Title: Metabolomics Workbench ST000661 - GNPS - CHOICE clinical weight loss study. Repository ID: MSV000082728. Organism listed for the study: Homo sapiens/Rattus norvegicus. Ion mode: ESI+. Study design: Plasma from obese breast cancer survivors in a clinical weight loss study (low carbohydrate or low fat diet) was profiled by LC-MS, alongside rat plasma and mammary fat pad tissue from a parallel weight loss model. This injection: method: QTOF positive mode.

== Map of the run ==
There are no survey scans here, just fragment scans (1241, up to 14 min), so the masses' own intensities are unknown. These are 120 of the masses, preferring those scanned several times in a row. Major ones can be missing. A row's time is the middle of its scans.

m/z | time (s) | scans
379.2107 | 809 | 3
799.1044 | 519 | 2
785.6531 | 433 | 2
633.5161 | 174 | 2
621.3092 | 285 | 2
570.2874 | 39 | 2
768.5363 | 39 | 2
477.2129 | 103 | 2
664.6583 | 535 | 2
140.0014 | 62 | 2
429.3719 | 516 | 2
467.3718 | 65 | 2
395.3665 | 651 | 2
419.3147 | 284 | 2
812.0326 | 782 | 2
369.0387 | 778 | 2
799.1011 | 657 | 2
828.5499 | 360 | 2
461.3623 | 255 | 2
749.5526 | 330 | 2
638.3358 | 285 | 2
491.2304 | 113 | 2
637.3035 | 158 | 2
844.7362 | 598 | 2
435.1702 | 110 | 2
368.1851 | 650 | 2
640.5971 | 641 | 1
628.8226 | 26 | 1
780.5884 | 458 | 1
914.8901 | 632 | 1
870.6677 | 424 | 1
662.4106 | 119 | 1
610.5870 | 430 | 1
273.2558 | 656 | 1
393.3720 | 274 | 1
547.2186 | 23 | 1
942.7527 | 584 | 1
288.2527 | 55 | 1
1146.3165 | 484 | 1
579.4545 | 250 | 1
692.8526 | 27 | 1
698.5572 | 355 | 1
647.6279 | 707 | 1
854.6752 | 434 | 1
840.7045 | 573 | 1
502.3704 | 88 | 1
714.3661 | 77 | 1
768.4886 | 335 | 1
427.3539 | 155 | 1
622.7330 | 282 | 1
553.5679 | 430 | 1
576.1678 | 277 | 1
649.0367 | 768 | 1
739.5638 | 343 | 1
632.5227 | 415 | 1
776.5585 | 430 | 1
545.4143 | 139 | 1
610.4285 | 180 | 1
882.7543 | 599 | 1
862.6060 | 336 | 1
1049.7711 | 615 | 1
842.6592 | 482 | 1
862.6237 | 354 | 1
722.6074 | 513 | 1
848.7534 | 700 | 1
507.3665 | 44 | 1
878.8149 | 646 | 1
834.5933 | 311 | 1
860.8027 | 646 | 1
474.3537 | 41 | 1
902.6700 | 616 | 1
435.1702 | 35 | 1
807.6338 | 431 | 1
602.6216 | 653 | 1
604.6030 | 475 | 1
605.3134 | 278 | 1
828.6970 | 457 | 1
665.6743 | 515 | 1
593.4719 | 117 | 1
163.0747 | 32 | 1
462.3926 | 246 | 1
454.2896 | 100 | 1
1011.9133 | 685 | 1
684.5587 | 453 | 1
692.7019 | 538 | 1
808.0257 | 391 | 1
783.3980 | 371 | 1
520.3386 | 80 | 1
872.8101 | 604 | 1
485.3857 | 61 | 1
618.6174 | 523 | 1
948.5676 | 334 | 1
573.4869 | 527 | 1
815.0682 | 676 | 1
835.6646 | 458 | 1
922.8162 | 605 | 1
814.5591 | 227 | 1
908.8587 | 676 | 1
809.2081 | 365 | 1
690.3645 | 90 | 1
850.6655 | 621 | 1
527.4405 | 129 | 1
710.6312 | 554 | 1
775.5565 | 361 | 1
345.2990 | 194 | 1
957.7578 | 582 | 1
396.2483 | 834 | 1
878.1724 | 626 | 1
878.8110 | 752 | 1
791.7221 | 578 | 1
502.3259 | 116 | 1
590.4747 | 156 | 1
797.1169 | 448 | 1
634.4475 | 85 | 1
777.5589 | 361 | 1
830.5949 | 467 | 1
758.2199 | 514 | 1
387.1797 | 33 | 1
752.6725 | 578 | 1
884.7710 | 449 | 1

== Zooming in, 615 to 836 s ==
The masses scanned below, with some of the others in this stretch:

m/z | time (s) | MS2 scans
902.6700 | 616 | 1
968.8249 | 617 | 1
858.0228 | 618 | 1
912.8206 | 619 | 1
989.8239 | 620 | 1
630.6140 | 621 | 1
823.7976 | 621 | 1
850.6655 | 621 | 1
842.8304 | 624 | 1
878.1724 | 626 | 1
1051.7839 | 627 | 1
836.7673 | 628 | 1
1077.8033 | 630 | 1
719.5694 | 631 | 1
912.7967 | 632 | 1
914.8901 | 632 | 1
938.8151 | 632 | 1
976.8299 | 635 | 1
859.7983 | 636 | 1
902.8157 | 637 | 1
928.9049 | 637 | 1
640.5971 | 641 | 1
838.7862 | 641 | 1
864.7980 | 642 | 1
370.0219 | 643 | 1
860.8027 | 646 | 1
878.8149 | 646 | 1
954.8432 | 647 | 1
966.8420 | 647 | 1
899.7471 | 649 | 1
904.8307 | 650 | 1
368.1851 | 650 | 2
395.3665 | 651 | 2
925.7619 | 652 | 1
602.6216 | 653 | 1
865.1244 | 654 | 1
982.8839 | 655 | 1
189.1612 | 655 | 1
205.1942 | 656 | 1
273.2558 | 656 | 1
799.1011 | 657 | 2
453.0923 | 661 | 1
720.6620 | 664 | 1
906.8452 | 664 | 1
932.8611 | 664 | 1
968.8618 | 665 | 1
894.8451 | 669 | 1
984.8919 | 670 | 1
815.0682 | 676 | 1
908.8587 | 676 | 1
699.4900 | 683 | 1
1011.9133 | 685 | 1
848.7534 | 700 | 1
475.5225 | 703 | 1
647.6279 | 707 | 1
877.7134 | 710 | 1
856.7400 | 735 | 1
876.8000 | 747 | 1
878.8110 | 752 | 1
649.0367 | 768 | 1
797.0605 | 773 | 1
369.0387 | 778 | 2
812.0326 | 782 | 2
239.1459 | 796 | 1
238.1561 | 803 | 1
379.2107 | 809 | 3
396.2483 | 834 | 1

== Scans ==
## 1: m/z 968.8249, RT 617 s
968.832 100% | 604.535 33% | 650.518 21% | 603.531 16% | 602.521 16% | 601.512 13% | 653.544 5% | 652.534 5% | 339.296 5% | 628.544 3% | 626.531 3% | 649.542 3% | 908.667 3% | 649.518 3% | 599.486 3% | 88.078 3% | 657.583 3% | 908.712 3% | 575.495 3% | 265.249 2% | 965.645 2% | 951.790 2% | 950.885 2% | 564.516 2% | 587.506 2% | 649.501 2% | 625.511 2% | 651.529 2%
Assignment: Fragment formulas: 657.583 C43H77O4+, 652.534 C42H70NO4+, 649.542 C40H73O6+, 599.486 C35H67O7+. Ion formula probably C61H110NO7+.

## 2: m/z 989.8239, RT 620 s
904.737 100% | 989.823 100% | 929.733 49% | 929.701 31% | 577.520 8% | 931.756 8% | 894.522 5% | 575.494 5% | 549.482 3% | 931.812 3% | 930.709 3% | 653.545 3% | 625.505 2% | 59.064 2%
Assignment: Ion formula C63H109N2O6+; adduct and structure open. This ion alone may not settle the call.

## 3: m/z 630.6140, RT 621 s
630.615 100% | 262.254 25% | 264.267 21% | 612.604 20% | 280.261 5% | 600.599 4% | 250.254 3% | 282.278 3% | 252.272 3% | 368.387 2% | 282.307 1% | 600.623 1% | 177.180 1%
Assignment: Peaks explained: 368.387 C24H50NO+, 282.278 C18H36NO+, 264.267 C18H34N+, 262.254 C18H32N+, 250.254 C17H32N+. Lipid: Cer 42:2;O2 (C42H81NO3, [M+H-H2O]+). Sum composition; the individual chains are not resolved.

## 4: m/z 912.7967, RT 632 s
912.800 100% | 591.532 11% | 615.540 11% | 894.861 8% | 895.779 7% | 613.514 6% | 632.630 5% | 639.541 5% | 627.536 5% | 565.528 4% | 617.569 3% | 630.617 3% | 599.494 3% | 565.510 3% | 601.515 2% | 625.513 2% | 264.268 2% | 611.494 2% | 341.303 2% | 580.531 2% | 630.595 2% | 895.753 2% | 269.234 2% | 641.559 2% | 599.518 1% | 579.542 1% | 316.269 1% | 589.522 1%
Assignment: Assigned product ions: 895.779 C58H103O6+, 591.532 C38H71O4+. Ion formula C58H106NO6+; adduct and structure open. Class: Glycerolipids.

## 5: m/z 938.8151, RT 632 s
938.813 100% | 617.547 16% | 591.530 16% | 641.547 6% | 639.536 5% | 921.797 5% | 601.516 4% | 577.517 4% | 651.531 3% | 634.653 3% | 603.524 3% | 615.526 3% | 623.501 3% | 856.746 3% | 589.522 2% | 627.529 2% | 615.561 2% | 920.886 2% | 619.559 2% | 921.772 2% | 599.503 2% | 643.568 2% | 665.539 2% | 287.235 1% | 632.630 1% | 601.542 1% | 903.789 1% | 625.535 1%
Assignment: Assigned ions: 641.547 C42H73O4+, 639.536 C42H71O4+. Lipid: TG 57:6 (C60H104O6, [M+NH4]+). Sum composition; the individual chains are not resolved.

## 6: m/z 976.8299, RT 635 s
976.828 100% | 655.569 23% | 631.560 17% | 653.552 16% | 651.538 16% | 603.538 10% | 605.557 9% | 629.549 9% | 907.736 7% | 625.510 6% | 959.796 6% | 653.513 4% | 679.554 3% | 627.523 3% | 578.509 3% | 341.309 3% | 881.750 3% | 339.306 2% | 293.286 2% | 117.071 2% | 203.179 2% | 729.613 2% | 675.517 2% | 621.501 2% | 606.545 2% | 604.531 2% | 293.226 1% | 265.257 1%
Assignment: Ion formula C63H110NO6+; adduct and structure open. Class: Glycerolipids.

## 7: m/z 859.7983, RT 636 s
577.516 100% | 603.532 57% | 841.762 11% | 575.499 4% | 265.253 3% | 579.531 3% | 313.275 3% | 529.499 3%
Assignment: Ion formula probably C55H104NO5+. The selected precursor is its M+1 isotope peak.

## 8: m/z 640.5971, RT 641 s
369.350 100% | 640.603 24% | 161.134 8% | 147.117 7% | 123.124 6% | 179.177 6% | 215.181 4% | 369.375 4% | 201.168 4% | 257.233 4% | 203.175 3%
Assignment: Fragments: 369.350 C27H45+, 161.134 C12H17+. Tentatively the lipid CE 16:1 (C43H74O2, [M+NH4]+).

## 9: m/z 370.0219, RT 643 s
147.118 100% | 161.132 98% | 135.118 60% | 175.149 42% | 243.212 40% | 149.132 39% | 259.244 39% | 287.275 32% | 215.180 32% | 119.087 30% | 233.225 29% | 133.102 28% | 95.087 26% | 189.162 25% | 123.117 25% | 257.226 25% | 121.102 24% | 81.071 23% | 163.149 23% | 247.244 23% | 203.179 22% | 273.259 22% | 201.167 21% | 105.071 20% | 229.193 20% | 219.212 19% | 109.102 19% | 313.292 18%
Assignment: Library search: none. No confident formula. Fragments with one fitting formula: 161.132 C12H17+, 149.132 C11H17+, 147.118 C11H15+, 135.118 C10H15+, 133.102 C10H13+.

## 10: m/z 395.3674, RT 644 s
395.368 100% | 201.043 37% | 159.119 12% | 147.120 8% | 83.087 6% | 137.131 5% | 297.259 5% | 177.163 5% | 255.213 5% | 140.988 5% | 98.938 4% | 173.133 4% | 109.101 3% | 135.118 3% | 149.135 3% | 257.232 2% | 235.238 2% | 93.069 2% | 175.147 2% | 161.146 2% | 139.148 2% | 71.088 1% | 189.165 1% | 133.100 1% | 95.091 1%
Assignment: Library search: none. No confident formula. Fragments with one fitting formula: 173.133 C13H17+, 135.118 C10H15+, 109.101 C8H13+.

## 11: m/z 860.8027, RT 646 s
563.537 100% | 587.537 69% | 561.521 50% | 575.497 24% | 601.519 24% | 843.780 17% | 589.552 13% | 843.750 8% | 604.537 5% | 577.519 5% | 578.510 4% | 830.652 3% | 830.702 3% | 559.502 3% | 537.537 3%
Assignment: Ion C55H106NO5+, likely [M+NH4]+ of C55H102O5; structure open. Class: Glycerolipids.

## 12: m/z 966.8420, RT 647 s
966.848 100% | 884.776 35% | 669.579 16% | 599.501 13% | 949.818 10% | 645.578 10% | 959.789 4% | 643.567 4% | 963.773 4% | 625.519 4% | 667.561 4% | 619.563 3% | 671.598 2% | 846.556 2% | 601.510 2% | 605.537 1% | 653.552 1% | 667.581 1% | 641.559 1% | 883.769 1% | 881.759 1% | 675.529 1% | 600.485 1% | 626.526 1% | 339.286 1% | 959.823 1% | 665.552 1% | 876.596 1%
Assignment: Peaks explained: 884.776 C56H102NO6+, 669.579 C44H77O4+, 599.501 C39H67O4+. Ion formula probably C62H112NO6+. Class: Glycerolipids.

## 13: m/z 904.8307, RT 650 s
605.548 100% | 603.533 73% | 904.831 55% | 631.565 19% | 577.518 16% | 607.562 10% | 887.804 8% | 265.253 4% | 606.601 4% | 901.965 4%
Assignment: triacylglycerol; TG 54:2; C57H106O6; [M+NH4]+.

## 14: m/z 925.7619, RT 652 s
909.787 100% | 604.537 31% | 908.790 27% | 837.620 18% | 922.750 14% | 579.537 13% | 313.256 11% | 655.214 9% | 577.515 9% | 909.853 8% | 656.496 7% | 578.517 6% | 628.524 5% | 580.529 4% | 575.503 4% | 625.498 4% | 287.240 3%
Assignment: Elutes with scan 13, and the two masses fit one molecule, C57H106O6, as [M+NH4]+ there and [M+K]+ here. So this ion is probably C57H106KO6+.

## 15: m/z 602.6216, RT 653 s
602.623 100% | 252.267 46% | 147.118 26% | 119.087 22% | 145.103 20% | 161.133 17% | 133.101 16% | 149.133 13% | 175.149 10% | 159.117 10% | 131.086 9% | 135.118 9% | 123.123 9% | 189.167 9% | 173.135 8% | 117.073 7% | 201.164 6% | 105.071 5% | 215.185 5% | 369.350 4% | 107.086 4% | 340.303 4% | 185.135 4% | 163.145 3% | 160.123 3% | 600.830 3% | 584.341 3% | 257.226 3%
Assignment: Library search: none. No confident formula. Fragments with one fitting formula: 161.133 C12H17+, 159.117 C12H15+, 149.133 C11H17+, 147.118 C11H15+, 133.101 C10H13+.

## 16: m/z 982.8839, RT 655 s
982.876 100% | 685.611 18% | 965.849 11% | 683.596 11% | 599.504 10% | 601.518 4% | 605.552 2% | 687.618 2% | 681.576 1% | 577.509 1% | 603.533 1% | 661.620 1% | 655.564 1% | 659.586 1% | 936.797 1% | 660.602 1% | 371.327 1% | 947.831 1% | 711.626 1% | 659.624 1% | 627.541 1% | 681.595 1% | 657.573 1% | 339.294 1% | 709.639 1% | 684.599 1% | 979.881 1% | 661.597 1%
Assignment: Ion C63H116NO6+, likely [M+NH4]+ of C63H112O6; structure open. Class: Glycerolipids.

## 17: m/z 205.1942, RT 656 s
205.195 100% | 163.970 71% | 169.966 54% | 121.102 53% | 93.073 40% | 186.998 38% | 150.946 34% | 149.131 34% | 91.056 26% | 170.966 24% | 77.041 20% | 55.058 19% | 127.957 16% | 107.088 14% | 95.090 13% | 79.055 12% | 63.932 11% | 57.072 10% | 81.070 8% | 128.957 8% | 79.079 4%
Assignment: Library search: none. No confident formula. Neutral losses: C4H8 to 149.131. Fragments with one fitting formula: 121.102 C9H13+, 81.070 C6H9+, 79.055 C6H7+.

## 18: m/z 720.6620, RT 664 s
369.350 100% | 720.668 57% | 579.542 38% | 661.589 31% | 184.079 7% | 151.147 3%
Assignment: Level 3: CE 22:3 | C49H82O2 | [M+NH4]+.

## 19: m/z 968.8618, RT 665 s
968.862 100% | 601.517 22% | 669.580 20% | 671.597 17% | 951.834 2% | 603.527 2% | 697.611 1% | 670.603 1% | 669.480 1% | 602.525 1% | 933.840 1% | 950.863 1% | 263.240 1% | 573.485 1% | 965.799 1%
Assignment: triacylglycerol; TG 59:5; C62H110O6; [M+NH4]+.

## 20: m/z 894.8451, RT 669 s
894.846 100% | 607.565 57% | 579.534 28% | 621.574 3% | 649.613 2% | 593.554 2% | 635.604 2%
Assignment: triacylglycerol; TG 53:0; C56H108O6; [M+NH4]+.

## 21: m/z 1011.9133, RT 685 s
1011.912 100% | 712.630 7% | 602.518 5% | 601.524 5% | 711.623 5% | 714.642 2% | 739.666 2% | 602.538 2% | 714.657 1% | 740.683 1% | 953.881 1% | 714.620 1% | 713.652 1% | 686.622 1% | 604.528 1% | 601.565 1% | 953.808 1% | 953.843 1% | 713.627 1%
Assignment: Ion formula probably C65H120NO6+. The selected precursor is its M+1 isotope peak.

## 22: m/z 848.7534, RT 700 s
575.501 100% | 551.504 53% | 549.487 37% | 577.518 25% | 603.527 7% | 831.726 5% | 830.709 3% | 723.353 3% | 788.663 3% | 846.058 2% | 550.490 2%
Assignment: Ion formula probably C53H100NO6+.

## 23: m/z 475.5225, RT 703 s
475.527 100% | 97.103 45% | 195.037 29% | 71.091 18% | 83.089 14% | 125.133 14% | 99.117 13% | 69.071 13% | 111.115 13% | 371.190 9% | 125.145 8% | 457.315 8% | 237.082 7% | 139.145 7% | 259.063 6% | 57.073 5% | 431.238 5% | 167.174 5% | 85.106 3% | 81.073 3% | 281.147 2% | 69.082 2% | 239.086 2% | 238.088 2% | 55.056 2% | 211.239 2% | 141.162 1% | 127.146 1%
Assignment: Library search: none. No confident formula. Fragments with one fitting formula: 125.133 C9H17+, 99.117 C7H15+.

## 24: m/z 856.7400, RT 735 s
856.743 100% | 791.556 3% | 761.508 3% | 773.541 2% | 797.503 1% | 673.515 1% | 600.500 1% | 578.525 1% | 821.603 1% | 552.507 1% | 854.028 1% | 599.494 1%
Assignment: Ion formula probably C52H99NNaO6+. This ion alone may not settle the call.

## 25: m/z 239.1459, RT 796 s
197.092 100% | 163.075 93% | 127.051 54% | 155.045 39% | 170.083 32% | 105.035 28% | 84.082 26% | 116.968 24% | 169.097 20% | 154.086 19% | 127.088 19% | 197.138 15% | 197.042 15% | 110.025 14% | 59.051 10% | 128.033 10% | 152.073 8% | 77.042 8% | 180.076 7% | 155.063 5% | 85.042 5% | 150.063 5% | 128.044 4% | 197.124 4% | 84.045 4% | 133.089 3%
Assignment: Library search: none. No confident formula.

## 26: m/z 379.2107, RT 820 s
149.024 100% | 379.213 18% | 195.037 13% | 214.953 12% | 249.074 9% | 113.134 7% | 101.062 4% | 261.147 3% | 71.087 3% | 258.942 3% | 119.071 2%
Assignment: Ion formula probably C21H31O6+. Class: Benzene and substituted derivatives.

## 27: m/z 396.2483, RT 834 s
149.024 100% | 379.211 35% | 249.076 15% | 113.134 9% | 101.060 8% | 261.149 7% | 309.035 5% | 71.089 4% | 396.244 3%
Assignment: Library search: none. No confident formula. Fragments with one fitting formula: 113.134 C8H17+, 101.060 C5H9O2+.

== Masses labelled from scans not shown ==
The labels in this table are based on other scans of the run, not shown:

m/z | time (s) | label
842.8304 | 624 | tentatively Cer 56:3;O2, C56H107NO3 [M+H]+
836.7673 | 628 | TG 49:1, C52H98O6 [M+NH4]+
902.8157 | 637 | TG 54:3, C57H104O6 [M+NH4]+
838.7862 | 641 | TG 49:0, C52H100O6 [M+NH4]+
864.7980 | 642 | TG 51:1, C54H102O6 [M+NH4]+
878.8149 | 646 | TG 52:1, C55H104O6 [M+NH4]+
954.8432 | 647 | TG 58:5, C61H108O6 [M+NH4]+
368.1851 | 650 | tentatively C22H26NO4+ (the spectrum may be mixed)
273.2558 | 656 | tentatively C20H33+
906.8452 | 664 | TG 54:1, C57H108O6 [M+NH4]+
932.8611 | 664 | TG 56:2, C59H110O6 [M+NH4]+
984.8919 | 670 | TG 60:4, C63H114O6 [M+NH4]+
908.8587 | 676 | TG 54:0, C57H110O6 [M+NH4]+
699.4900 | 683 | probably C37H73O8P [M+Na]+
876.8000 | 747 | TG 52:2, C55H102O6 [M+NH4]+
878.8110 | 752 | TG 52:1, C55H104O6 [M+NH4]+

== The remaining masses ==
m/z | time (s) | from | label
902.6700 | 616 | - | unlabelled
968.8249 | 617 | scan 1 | tentatively C61H110NO7+
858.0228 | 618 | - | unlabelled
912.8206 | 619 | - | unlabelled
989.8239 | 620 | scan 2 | probably C63H109N2O6+
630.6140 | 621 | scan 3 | Cer 42:2;O2, C42H81NO3 [M+H-H2O]+
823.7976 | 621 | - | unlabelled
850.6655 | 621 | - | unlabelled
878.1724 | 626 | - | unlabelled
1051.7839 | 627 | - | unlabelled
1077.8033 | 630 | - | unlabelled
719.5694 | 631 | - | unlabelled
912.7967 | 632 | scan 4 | C58H106NO6+
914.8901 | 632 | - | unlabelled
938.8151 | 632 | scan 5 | TG 57:6, C60H104O6 [M+NH4]+
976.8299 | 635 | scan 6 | C63H110NO6+
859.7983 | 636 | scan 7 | perhaps an isotope peak of C55H104NO5+
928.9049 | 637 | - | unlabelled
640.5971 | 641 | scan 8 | tentatively CE 16:1, C43H74O2 [M+NH4]+
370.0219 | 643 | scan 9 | unlabelled
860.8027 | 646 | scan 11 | probably C55H102O5 [M+NH4]+
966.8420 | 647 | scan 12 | tentatively C62H112NO6+
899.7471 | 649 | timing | probably [M+K]+ of the molecule that gives 878.8149 (TG 52:1)
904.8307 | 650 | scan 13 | TG 54:2, C57H106O6 [M+NH4]+
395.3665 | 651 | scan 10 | unlabelled
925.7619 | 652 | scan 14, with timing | probably [M+K]+ of the molecule that gives 904.8307 (TG 54:2)
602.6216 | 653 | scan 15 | unlabelled
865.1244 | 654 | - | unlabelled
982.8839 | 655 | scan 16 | probably C63H112O6 [M+NH4]+
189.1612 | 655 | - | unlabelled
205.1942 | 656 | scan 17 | unlabelled
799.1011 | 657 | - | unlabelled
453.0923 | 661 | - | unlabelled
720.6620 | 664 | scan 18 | CE 22:3, C49H82O2 [M+NH4]+
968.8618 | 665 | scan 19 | TG 59:5, C62H110O6 [M+NH4]+
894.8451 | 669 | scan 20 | TG 53:0, C56H108O6 [M+NH4]+
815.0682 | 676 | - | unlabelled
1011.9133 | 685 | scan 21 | perhaps an isotope peak of C65H120NO6+
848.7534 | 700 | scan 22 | perhaps an isotope peak of C53H100NO6+
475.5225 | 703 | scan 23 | unlabelled
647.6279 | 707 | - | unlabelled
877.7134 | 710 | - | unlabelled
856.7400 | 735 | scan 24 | tentatively C52H99NNaO6+
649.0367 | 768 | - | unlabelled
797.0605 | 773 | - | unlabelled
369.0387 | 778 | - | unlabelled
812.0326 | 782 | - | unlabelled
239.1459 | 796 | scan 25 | unlabelled
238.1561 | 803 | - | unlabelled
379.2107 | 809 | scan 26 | tentatively C21H31O6+
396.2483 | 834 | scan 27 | unlabelled

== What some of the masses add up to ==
- At 646 s, 2 masses probably come from one molecule, TG 52:1 (C55H104O6): 878.8149 [M+NH4]+ and 899.7471 [M+K]+.
- At 650 s, 2 masses probably come from one molecule, TG 54:2 (C57H106O6): 904.8307 [M+NH4]+ and 925.7619 [M+K]+.